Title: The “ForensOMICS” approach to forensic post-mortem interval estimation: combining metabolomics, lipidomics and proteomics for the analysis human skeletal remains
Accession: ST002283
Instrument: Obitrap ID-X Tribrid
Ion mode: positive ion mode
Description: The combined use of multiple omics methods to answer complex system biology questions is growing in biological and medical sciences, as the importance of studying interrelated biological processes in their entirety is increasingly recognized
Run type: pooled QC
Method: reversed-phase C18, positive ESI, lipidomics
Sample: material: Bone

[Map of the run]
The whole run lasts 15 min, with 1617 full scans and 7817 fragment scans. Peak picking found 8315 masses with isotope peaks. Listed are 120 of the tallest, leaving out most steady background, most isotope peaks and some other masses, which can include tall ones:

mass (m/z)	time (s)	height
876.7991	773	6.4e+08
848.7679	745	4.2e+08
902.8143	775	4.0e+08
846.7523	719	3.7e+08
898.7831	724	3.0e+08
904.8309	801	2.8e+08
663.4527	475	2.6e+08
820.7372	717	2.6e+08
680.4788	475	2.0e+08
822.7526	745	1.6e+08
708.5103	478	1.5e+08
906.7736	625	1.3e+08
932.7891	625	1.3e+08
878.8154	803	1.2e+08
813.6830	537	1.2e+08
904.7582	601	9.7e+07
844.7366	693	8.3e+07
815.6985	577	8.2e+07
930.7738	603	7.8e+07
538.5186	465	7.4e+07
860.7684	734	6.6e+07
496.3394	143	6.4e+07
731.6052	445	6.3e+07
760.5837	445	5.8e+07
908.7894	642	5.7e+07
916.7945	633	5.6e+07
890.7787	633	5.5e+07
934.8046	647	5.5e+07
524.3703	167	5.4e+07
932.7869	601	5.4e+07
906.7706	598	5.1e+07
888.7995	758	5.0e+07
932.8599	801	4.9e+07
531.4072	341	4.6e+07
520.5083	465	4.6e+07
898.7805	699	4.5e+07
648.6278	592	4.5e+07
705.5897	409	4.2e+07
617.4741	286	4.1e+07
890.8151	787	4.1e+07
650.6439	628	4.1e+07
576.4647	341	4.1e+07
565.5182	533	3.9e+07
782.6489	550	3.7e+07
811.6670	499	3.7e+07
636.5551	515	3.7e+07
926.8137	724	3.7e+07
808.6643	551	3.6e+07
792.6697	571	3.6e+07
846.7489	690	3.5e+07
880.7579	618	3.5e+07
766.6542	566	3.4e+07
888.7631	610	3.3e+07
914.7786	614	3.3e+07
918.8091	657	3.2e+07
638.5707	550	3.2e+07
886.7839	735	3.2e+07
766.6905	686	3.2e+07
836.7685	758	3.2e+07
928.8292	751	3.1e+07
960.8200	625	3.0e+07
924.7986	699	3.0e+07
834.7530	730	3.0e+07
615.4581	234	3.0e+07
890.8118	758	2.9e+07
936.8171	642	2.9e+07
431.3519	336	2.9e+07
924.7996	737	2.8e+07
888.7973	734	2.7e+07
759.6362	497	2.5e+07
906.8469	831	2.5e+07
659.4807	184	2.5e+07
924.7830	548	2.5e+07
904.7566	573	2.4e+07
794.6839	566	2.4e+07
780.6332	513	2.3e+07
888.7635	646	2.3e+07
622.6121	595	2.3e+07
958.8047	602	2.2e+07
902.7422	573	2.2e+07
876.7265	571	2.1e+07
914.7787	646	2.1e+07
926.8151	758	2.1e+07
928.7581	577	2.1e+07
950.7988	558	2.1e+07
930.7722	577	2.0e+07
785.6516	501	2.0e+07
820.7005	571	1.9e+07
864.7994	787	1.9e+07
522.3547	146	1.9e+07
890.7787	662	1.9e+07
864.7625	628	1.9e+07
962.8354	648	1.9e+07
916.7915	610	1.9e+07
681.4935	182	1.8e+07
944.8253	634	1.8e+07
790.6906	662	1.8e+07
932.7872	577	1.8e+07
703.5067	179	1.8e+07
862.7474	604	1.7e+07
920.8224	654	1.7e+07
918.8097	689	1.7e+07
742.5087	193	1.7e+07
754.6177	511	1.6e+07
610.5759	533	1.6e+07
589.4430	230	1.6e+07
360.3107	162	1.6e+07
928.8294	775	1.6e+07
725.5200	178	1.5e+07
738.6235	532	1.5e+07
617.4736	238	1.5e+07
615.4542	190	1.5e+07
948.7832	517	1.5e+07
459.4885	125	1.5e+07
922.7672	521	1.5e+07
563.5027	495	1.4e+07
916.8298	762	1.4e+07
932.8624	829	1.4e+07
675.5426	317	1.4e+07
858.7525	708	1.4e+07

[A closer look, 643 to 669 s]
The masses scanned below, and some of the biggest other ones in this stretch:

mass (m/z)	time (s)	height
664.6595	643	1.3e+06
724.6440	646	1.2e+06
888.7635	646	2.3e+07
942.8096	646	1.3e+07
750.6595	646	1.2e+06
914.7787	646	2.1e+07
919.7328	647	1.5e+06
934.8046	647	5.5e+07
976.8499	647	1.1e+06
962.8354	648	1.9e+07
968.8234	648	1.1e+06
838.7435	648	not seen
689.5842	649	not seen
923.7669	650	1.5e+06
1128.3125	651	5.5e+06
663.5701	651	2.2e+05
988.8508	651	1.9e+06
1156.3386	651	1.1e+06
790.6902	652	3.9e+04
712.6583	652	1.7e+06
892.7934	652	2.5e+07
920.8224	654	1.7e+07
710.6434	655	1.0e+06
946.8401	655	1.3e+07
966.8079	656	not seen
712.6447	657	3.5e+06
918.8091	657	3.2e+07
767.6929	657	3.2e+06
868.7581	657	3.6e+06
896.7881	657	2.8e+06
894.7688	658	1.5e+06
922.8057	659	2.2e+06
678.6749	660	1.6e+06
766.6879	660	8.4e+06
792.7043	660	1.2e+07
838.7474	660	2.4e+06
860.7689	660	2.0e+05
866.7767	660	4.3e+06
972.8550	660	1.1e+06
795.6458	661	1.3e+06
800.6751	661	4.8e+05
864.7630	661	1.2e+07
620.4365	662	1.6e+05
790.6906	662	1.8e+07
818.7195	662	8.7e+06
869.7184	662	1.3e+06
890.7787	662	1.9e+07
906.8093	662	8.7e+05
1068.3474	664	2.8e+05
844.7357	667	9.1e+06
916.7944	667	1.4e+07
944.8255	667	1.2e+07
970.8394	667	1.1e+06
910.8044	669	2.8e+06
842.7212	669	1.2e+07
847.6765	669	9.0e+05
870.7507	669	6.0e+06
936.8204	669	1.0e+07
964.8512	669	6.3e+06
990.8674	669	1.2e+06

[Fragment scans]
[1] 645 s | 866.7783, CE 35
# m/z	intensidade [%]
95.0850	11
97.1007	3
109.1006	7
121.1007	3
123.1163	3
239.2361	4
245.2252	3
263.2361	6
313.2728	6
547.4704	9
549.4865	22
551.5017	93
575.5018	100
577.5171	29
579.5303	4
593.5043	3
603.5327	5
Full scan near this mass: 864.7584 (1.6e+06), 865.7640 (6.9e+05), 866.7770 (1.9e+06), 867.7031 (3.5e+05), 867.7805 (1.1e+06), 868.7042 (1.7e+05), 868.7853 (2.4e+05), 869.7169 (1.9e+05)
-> Best ion formula, uncertain: C53H104NO7+. Estimated probability 0.80.
Peak formulas, by exact mass:
- 577.5171: C37H69O4+
- 551.5017: C35H67O4+
- 549.4865: C35H65O4+
- 313.2728: C19H37O3+
- 263.2361: C18H31O+
- 109.1006: C8H13+
- 95.0850: C7H11+

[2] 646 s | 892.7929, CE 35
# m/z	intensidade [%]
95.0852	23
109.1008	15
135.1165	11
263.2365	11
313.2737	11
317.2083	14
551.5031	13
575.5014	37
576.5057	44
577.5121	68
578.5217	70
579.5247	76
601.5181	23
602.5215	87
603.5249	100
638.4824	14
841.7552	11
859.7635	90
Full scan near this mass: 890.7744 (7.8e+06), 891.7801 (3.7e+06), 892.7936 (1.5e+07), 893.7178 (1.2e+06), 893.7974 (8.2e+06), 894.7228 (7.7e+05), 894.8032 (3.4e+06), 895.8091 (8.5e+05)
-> Composition C55H106NO7+; not identified further.

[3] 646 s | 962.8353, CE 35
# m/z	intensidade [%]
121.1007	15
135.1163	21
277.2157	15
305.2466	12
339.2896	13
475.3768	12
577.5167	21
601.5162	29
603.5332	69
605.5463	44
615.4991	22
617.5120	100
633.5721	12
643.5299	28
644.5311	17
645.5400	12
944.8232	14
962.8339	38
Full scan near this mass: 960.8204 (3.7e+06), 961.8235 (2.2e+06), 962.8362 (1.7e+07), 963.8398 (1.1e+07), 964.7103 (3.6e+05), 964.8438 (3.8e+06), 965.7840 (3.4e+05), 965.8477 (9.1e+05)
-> Best ion formula, uncertain: C59H112NO8+.
Peak formulas, by exact mass:
- 962.8339: precursor
- 944.8232: C59H110NO7+ (H2O lost)
- 617.5120: C39H69O5+
- 605.5463: C39H73O4+
- 603.5332: C39H71O4+
- 601.5162: C39H69O4+
- 577.5167: C37H69O4+
- 475.3768: C30H51O4+
- 339.2896: C21H39O3+
- 305.2466: C20H33O2+
- 277.2157: C18H29O2+
- 135.1163: C10H15+
- 121.1007: C9H13+

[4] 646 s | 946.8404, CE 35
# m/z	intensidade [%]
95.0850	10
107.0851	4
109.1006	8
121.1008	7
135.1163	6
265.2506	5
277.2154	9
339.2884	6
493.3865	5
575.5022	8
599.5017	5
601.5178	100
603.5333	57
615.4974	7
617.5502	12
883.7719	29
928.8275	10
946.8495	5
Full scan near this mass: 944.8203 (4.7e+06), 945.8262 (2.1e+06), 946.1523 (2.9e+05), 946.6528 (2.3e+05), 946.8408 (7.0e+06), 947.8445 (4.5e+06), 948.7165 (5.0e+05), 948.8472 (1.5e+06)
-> Best ion formula, uncertain: C59H112NO7+.
Peak formulas, by exact mass:
- 946.8495: precursor
- 928.8275: C59H110NO6+ (H2O lost)
- 883.7719: C57H103O6+
- 617.5502: C40H73O4+
- 603.5333: C39H71O4+
- 601.5178: C39H69O4+
- 575.5022: C37H67O4+
- 493.3865: C30H53O5+
- 339.2884: C21H39O3+
- 277.2154: C18H29O2+
- 135.1163: C10H15+
- 121.1008: C9H13+
- 109.1006: C8H13+
- 107.0851: C8H11+
- 95.0850: C7H11+

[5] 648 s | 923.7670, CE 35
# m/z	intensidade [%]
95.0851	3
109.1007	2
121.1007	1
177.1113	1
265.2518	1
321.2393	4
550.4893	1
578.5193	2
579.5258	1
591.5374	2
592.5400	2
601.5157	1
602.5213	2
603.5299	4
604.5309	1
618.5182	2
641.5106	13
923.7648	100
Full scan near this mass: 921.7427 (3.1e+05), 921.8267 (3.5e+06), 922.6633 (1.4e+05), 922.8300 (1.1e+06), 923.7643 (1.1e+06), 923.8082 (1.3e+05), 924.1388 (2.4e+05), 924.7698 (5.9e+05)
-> Best ion formula, uncertain: C57H104NaO7+.
Peak formulas, by exact mass:
- 923.7648: precursor
- 603.5299: C37H72NaO4+
- 321.2393: C18H34NaO3+
- 265.2518: C18H33O+
- 121.1007: C9H13+
- 109.1007: C8H13+
- 95.0851: C7H11+

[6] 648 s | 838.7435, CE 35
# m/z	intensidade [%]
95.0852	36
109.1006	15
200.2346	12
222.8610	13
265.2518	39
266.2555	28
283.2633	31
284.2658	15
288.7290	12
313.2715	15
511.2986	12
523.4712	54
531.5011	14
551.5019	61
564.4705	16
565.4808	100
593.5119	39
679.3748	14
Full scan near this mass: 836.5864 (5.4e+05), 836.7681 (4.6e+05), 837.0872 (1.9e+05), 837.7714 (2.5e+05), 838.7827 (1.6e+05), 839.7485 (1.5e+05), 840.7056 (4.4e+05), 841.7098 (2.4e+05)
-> Best ion formula, uncertain: C51H100NO7+. A better scan would help confirm this. Estimated probability 0.68.
Peak formulas, by exact mass:
- 593.5119: C37H69O5+
- 565.4808: C35H65O5+
- 551.5019: C35H67O4+
- 531.5011: C35H65NO2+•
- 523.4712: C33H63O4+
- 313.2715: C19H37O3+
- 283.2633: C18H35O2+
- 265.2518: C18H33O+
- 109.1006: C8H13+
- 95.0852: C7H11+

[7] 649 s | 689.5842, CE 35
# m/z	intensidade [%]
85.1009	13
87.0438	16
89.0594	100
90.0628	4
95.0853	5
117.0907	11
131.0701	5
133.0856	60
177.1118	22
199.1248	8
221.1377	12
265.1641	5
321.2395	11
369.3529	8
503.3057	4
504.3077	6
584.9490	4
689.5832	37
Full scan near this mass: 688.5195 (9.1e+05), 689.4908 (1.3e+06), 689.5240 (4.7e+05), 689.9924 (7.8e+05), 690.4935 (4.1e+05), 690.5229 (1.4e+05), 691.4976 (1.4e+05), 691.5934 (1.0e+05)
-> Small ions: 133.0856 C6H13O3+, 131.0701 C6H11O3+, 117.0907 C6H13O2+, 89.0594 C4H9O2+, 87.0438 C4H7O2+, 85.1009 C6H13+. Formula: undetermined. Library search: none.

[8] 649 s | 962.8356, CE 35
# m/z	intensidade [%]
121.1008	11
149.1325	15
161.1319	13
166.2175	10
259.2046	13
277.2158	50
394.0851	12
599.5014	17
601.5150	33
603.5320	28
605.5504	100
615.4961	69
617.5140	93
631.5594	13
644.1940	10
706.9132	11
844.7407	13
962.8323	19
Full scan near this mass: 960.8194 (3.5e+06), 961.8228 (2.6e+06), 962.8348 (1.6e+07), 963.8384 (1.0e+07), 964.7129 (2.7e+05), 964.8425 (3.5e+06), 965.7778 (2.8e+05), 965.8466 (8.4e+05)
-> Best ion formula, uncertain: C59H112NO8+.
Peak formulas, by exact mass:
- 962.8323: precursor
- 617.5140: C39H69O5+
- 605.5504: C39H73O4+
- 603.5320: C39H71O4+
- 601.5150: C39H69O4+
- 277.2158: C18H29O2+
- 259.2046: C18H27O+
- 161.1319: C12H17+
- 149.1325: C11H17+
- 121.1008: C9H13+

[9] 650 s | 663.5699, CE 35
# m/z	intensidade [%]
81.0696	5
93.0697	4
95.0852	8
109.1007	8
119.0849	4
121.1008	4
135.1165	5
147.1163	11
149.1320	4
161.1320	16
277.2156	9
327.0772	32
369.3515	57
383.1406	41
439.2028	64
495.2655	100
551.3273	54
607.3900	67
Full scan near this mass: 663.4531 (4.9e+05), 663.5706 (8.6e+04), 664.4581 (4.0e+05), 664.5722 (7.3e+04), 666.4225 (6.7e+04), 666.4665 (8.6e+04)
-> Composition C45H75O3+; not identified further. A better scan would help confirm this. Some main peaks are unassigned, so the spectrum may be mixed. The spectrum may be mixed.

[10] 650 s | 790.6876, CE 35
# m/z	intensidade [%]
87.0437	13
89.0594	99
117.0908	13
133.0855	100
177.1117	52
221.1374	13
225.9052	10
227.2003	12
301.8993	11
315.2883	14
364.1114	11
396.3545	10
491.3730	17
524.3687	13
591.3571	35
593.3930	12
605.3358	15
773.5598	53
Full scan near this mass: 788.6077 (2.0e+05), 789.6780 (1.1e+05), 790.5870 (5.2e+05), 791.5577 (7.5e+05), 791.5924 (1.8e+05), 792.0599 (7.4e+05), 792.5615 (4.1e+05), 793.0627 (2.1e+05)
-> Best ion formula, uncertain: C49H92NO6+.
Peak formulas, by exact mass:
- 491.3730: C30H51O5+
- 315.2883: C19H39O3+
- 227.2003: C14H27O2+
- 117.0908: C6H13O2+
- 87.0437: C4H7O2+

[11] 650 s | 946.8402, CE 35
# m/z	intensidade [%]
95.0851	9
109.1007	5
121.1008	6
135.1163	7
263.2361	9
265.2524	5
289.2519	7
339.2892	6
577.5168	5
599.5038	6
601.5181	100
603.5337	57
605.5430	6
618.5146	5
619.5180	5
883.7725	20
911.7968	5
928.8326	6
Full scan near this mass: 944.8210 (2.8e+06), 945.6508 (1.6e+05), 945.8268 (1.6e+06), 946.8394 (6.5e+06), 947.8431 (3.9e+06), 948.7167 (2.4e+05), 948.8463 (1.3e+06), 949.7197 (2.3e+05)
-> Likely formula C59H108O7 ([M+NH4]+, ion C59H112NO7+). Estimated probability 0.85. Class: Glycerolipids.
Peak formulas, by exact mass:
- 928.8326: C59H110NO6+ (H2O lost)
- 883.7725: C57H103O6+
- 603.5337: C39H71O4+
- 601.5181: C39H69O4+
- 577.5168: C37H69O4+
- 339.2892: C21H39O3+
- 289.2519: C20H33O+
- 265.2524: C18H33O+
- 263.2361: C18H31O+
- 135.1163: C10H15+
- 121.1008: C9H13+
- 109.1007: C8H13+
- 95.0851: C7H11+

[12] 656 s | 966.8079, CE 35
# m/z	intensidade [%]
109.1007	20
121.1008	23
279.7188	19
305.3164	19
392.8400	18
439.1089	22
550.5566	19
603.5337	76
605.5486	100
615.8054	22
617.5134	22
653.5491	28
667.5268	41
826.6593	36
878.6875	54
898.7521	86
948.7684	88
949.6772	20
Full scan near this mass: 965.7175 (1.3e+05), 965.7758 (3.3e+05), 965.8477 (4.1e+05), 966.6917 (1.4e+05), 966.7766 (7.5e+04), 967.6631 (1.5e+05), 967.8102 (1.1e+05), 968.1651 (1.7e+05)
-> Composition C59H109NNaO7+; not identified further. This ion alone may not settle the call. Estimated probability 0.92.
Peak formulas, by exact mass:
- 667.5268: C41H72NaO5+
- 653.5491: C43H73O4+
- 617.5134: C39H69O5+
- 605.5486: C39H73O4+
- 603.5337: C39H71O4+
- 121.1008: C9H13+
- 109.1007: C8H13+

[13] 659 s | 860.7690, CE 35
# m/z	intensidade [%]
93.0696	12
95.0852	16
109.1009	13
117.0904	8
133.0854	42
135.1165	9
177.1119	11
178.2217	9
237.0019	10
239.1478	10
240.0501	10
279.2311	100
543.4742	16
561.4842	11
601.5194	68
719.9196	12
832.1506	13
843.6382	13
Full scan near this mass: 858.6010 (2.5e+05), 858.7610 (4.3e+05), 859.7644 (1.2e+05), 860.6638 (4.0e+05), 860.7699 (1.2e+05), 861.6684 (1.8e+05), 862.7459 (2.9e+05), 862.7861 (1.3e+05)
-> Likely formula C54H98O6 ([M+NH4]+, ion C54H102NO6+). Estimated probability 1.00. Class: Glycerolipids.
Peak formulas, by exact mass:
- 601.5194: C39H69O4+
- 561.4842: C36H65O4+
- 543.4742: C36H63O3+
- 279.2311: C18H31O2+
- 239.1478: C10H23O6+
- 135.1165: C10H15+
- 117.0904: C6H13O2+
- 109.1009: C8H13+
- 95.0852: C7H11+
- 93.0696: C7H9+

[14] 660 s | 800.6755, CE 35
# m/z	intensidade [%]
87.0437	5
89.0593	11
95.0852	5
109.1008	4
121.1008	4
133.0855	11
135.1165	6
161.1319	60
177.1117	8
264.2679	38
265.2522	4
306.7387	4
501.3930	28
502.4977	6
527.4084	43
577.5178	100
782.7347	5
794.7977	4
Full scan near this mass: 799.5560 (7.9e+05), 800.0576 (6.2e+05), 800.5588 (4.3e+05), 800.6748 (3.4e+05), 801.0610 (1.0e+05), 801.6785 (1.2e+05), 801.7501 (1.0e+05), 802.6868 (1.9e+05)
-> Composition C50H90NO6+; not identified further. Estimated probability 0.97. Class: Glycerolipids.
Peak formulas, by exact mass:
- 577.5178: C37H69O4+
- 527.4084: C34H55O4+
- 502.4977: C34H64NO+
- 501.3930: C32H53O4+
- 265.2522: C18H33O+
- 264.2679: C18H34N+
- 161.1319: C12H17+
- 135.1165: C10H15+
- 109.1008: C8H13+
- 95.0852: C7H11+
- 87.0437: C4H7O2+

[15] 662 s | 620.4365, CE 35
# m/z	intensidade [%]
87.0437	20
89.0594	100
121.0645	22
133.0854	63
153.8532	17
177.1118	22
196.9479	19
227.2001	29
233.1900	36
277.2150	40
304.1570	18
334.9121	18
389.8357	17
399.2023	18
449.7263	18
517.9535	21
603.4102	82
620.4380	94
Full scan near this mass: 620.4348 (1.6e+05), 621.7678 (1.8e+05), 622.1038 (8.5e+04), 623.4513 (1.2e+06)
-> Likely formula C32H58O10 ([M+NH4]+, ion C32H62NO10+). Estimated probability 0.93.
Candidates for C32H58O10 [M+NH4]+, with the chance of each:
- 0.29 Igepal CA, CC(C)(C)CC(C)(C)c1ccc(OCCOCCOCCOCCOCCOCCOCCOCCOCCO)cc1
- 0.17 CCCCCCCCc1ccc(OCCOCCOCCOCCOCCOCCOCCOCCOCCO)cc1
- 0.03 CCCCCCCCc1ccccc1OCCOCCOCCOCCOCCOCCOCCOCCOCCO
- 0.51 not listed
Peak formulas, by exact mass:
- 620.4380: precursor
- 603.4102: C32H59O10+ (NH3 lost)
- 277.2150: C18H29O2+
- 233.1900: C16H25O+
- 227.2001: C14H27O2+
- 177.1118: C8H17O4+
- 133.0854: C6H13O3+
- 121.0645: C8H9O+
- 89.0594: C4H9O2+
- 87.0437: C4H7O2+

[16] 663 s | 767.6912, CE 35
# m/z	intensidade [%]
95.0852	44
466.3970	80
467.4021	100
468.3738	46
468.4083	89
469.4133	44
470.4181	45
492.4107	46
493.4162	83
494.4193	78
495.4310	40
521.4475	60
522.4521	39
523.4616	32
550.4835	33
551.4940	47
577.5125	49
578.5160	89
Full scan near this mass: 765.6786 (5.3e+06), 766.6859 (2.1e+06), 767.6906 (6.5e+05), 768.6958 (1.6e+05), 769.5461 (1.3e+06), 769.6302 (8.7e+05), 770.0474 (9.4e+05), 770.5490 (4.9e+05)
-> Small ions: 95.0852 C7H11+. Formula: undetermined. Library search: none.

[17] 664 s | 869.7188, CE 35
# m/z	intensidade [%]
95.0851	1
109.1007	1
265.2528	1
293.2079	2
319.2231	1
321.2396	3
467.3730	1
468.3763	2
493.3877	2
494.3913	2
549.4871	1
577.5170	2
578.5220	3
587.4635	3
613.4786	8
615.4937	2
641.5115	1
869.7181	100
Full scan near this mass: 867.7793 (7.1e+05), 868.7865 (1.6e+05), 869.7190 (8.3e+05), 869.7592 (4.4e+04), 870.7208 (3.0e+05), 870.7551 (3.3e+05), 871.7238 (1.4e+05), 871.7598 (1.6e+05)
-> Best ion formula, uncertain: C53H98NaO7+.
Peak formulas, by exact mass:
- 869.7181: precursor
- 641.5115: C39H70NaO5+
- 615.4937: C37H68NaO5+
- 613.4786: C37H66NaO5+
- 549.4871: C35H65O4+
- 493.3877: C30H53O5+
- 467.3730: C28H51O5+
- 321.2396: C18H34NaO3+
- 319.2231: C18H32NaO3+
- 293.2079: C16H30NaO3+
- 265.2528: C18H33O+
- 109.1007: C8H13+
- 95.0851: C7H11+

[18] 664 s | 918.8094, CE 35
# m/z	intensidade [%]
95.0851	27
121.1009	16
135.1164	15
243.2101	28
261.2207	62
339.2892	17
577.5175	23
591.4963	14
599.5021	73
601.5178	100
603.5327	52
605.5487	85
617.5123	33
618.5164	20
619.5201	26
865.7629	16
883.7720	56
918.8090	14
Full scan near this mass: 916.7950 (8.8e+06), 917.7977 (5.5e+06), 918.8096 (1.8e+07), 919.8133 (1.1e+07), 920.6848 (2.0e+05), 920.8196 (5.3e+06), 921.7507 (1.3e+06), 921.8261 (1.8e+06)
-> Best ion formula, uncertain: C57H108NO7+.
Peak formulas, by exact mass:
- 918.8090: precursor
- 883.7720: C57H103O6+ (H2O + NH3 lost)
- 865.7629: C57H101O5+ (2 H2O + NH3 lost)
- 617.5123: C39H69O5+
- 605.5487: C39H73O4+
- 603.5327: C39H71O4+
- 601.5178: C39H69O4+
- 591.4963: C37H67O5+
- 577.5175: C37H69O4+
- 339.2892: C21H39O3+
- 261.2207: C18H29O+
- 243.2101: C18H27+
- 135.1164: C10H15+
- 121.1009: C9H13+
- 95.0851: C7H11+

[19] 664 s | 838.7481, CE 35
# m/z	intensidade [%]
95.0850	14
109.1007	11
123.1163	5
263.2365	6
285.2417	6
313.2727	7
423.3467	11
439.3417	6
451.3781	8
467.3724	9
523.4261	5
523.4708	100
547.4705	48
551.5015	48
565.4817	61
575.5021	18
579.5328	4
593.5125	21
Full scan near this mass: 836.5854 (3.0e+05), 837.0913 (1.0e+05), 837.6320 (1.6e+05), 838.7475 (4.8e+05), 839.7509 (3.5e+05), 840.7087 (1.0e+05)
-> Best ion formula, uncertain: C51H100NO7+.
Peak formulas, by exact mass:
- 593.5125: C37H69O5+
- 579.5328: C37H71O4+
- 565.4817: C35H65O5+
- 551.5015: C35H67O4+
- 523.4708: C33H63O4+
- 467.3724: C28H51O5+
- 451.3781: C28H51O4+
- 439.3417: C26H47O5+
- 423.3467: C26H47O4+
- 313.2727: C19H37O3+
- 285.2417: C17H33O3+
- 263.2365: C18H31O+
- 123.1163: C9H15+
- 109.1007: C8H13+
- 95.0850: C7H11+

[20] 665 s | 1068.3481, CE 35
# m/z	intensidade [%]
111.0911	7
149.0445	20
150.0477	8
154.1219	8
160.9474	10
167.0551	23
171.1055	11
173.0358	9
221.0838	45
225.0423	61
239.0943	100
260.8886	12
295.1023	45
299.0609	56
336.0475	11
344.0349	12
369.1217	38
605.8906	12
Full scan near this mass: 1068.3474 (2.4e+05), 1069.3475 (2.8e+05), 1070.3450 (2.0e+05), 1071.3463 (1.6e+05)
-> Reads as siloxane background ion. Estimated probability 0.95.

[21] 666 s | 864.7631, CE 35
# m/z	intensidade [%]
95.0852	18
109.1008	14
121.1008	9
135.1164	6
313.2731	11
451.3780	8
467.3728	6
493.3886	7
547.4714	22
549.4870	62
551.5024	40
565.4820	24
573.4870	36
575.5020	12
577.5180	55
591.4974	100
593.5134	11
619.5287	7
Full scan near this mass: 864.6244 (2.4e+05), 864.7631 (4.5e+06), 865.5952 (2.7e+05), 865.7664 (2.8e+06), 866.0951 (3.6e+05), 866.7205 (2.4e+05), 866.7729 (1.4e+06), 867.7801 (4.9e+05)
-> Best ion formula, uncertain: C53H102NO7+.
Peak formulas, by exact mass:
- 619.5287: C39H71O5+
- 593.5134: C37H69O5+
- 591.4974: C37H67O5+
- 577.5180: C37H69O4+
- 575.5020: C37H67O4+
- 565.4820: C35H65O5+
- 551.5024: C35H67O4+
- 549.4870: C35H65O4+
- 547.4714: C35H63O4+
- 493.3886: C30H53O5+
- 467.3728: C28H51O5+
- 451.3780: C28H51O4+
- 313.2731: C19H37O3+
- 135.1164: C10H15+
- 121.1008: C9H13+
- 109.1008: C8H13+
- 95.0852: C7H11+

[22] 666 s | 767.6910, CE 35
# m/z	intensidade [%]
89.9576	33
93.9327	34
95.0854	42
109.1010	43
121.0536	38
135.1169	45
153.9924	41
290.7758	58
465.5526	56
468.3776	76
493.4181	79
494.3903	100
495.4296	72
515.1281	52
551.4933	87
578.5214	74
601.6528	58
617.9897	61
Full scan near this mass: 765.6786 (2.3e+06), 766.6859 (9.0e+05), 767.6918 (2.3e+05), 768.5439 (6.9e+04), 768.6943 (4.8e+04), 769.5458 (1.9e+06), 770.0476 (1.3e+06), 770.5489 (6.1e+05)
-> Best ion formula, uncertain: C47H92NO6+. What was isolated is the M+1 isotope of that ion.

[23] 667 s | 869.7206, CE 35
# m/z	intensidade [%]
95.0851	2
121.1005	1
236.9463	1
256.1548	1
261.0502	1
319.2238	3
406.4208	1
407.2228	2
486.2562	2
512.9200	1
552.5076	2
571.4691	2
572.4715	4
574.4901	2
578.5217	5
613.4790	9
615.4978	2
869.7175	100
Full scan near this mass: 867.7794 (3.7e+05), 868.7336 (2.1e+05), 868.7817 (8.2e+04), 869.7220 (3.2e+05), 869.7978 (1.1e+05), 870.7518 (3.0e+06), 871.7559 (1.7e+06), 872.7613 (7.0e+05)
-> Best ion formula, uncertain: C53H98NaO7+.
Peak formulas, by exact mass:
- 869.7175: precursor
- 615.4978: C39H67O5+
- 613.4790: C37H66NaO5+
- 319.2238: C18H32NaO3+
- 121.1005: C9H13+
- 95.0851: C7H11+

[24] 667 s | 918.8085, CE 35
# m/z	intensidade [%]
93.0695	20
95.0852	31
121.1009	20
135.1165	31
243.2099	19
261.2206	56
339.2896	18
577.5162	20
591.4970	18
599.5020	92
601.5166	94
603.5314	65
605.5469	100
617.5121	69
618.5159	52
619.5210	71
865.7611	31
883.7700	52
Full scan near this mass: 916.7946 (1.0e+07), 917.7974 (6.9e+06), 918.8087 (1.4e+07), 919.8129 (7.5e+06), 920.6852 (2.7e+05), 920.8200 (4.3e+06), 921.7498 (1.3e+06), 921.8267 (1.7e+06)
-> Best ion formula, uncertain: C57H108NO7+.
Peak formulas, by exact mass:
- 883.7700: C57H103O6+ (H2O + NH3 lost)
- 865.7611: C57H101O5+ (2 H2O + NH3 lost)
- 617.5121: C39H69O5+
- 605.5469: C39H73O4+
- 603.5314: C39H71O4+
- 601.5166: C39H69O4+
- 591.4970: C37H67O5+
- 577.5162: C37H69O4+
- 339.2896: C21H39O3+
- 261.2206: C18H29O+
- 243.2099: C18H27+
- 135.1165: C10H15+
- 121.1009: C9H13+
- 95.0852: C7H11+
- 93.0695: C7H9+

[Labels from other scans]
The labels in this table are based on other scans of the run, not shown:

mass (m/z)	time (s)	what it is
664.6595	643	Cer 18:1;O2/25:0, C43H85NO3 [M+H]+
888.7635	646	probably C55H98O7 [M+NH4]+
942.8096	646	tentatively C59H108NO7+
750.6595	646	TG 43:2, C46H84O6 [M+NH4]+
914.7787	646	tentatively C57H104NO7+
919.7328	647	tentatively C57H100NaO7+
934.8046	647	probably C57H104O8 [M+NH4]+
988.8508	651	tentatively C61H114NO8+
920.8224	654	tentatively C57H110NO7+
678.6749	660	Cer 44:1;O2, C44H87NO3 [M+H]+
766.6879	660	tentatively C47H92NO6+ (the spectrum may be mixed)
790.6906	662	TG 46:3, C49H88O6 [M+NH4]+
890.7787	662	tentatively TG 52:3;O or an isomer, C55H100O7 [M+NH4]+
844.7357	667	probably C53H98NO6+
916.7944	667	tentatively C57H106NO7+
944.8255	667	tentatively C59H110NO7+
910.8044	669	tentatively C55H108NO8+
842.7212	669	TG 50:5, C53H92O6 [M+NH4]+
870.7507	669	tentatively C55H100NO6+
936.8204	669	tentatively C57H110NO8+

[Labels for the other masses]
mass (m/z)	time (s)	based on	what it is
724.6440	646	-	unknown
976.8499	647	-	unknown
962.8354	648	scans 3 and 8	tentatively C59H112NO8+
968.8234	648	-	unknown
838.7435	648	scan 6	tentatively C51H100NO7+ (not in the survey scan, so doubtful)
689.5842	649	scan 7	unknown
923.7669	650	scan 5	tentatively C57H104NaO7+
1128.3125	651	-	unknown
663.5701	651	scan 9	probably C45H75O3+ (the spectrum may be mixed)
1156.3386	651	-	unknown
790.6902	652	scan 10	tentatively C49H92NO6+
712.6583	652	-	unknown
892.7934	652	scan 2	probably C55H106NO7+
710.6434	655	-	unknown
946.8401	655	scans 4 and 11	probably C59H108O7 [M+NH4]+
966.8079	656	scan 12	probably C59H109NNaO7+ (not in the survey scan, so doubtful)
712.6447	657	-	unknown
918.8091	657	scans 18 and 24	tentatively C57H108NO7+
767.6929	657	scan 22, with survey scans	probably an isotope peak of 766.6879
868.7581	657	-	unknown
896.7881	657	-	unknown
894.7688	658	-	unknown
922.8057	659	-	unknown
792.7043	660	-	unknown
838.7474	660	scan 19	tentatively C51H100NO7+
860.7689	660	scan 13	probably C54H98O6 [M+NH4]+
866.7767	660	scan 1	tentatively C53H104NO7+
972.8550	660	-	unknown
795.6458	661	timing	probably [M+Na]+ of the molecule that gives 790.6906 (TG 46:3)
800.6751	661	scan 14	C50H90NO6+
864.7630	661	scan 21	tentatively C53H102NO7+
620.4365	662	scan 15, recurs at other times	probably C32H58O10 [M+NH4]+ (perhaps background, or a peak's tail)
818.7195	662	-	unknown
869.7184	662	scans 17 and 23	tentatively C53H98NaO7+
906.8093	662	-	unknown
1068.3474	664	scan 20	probably a siloxane background ion
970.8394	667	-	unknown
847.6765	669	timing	probably [M+Na]+ of the molecule that gives 842.7212 (TG 50:5)
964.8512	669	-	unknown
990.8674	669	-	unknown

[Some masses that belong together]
- At 662 s, 2 masses probably come from one molecule, TG 46:3 (C49H88O6): 790.6906 [M+NH4]+ and 795.6458 [M+Na]+.
- At 669 s, 2 masses probably come from one molecule, TG 50:5 (C53H92O6): 842.7212 [M+NH4]+ and 847.6765 [M+Na]+.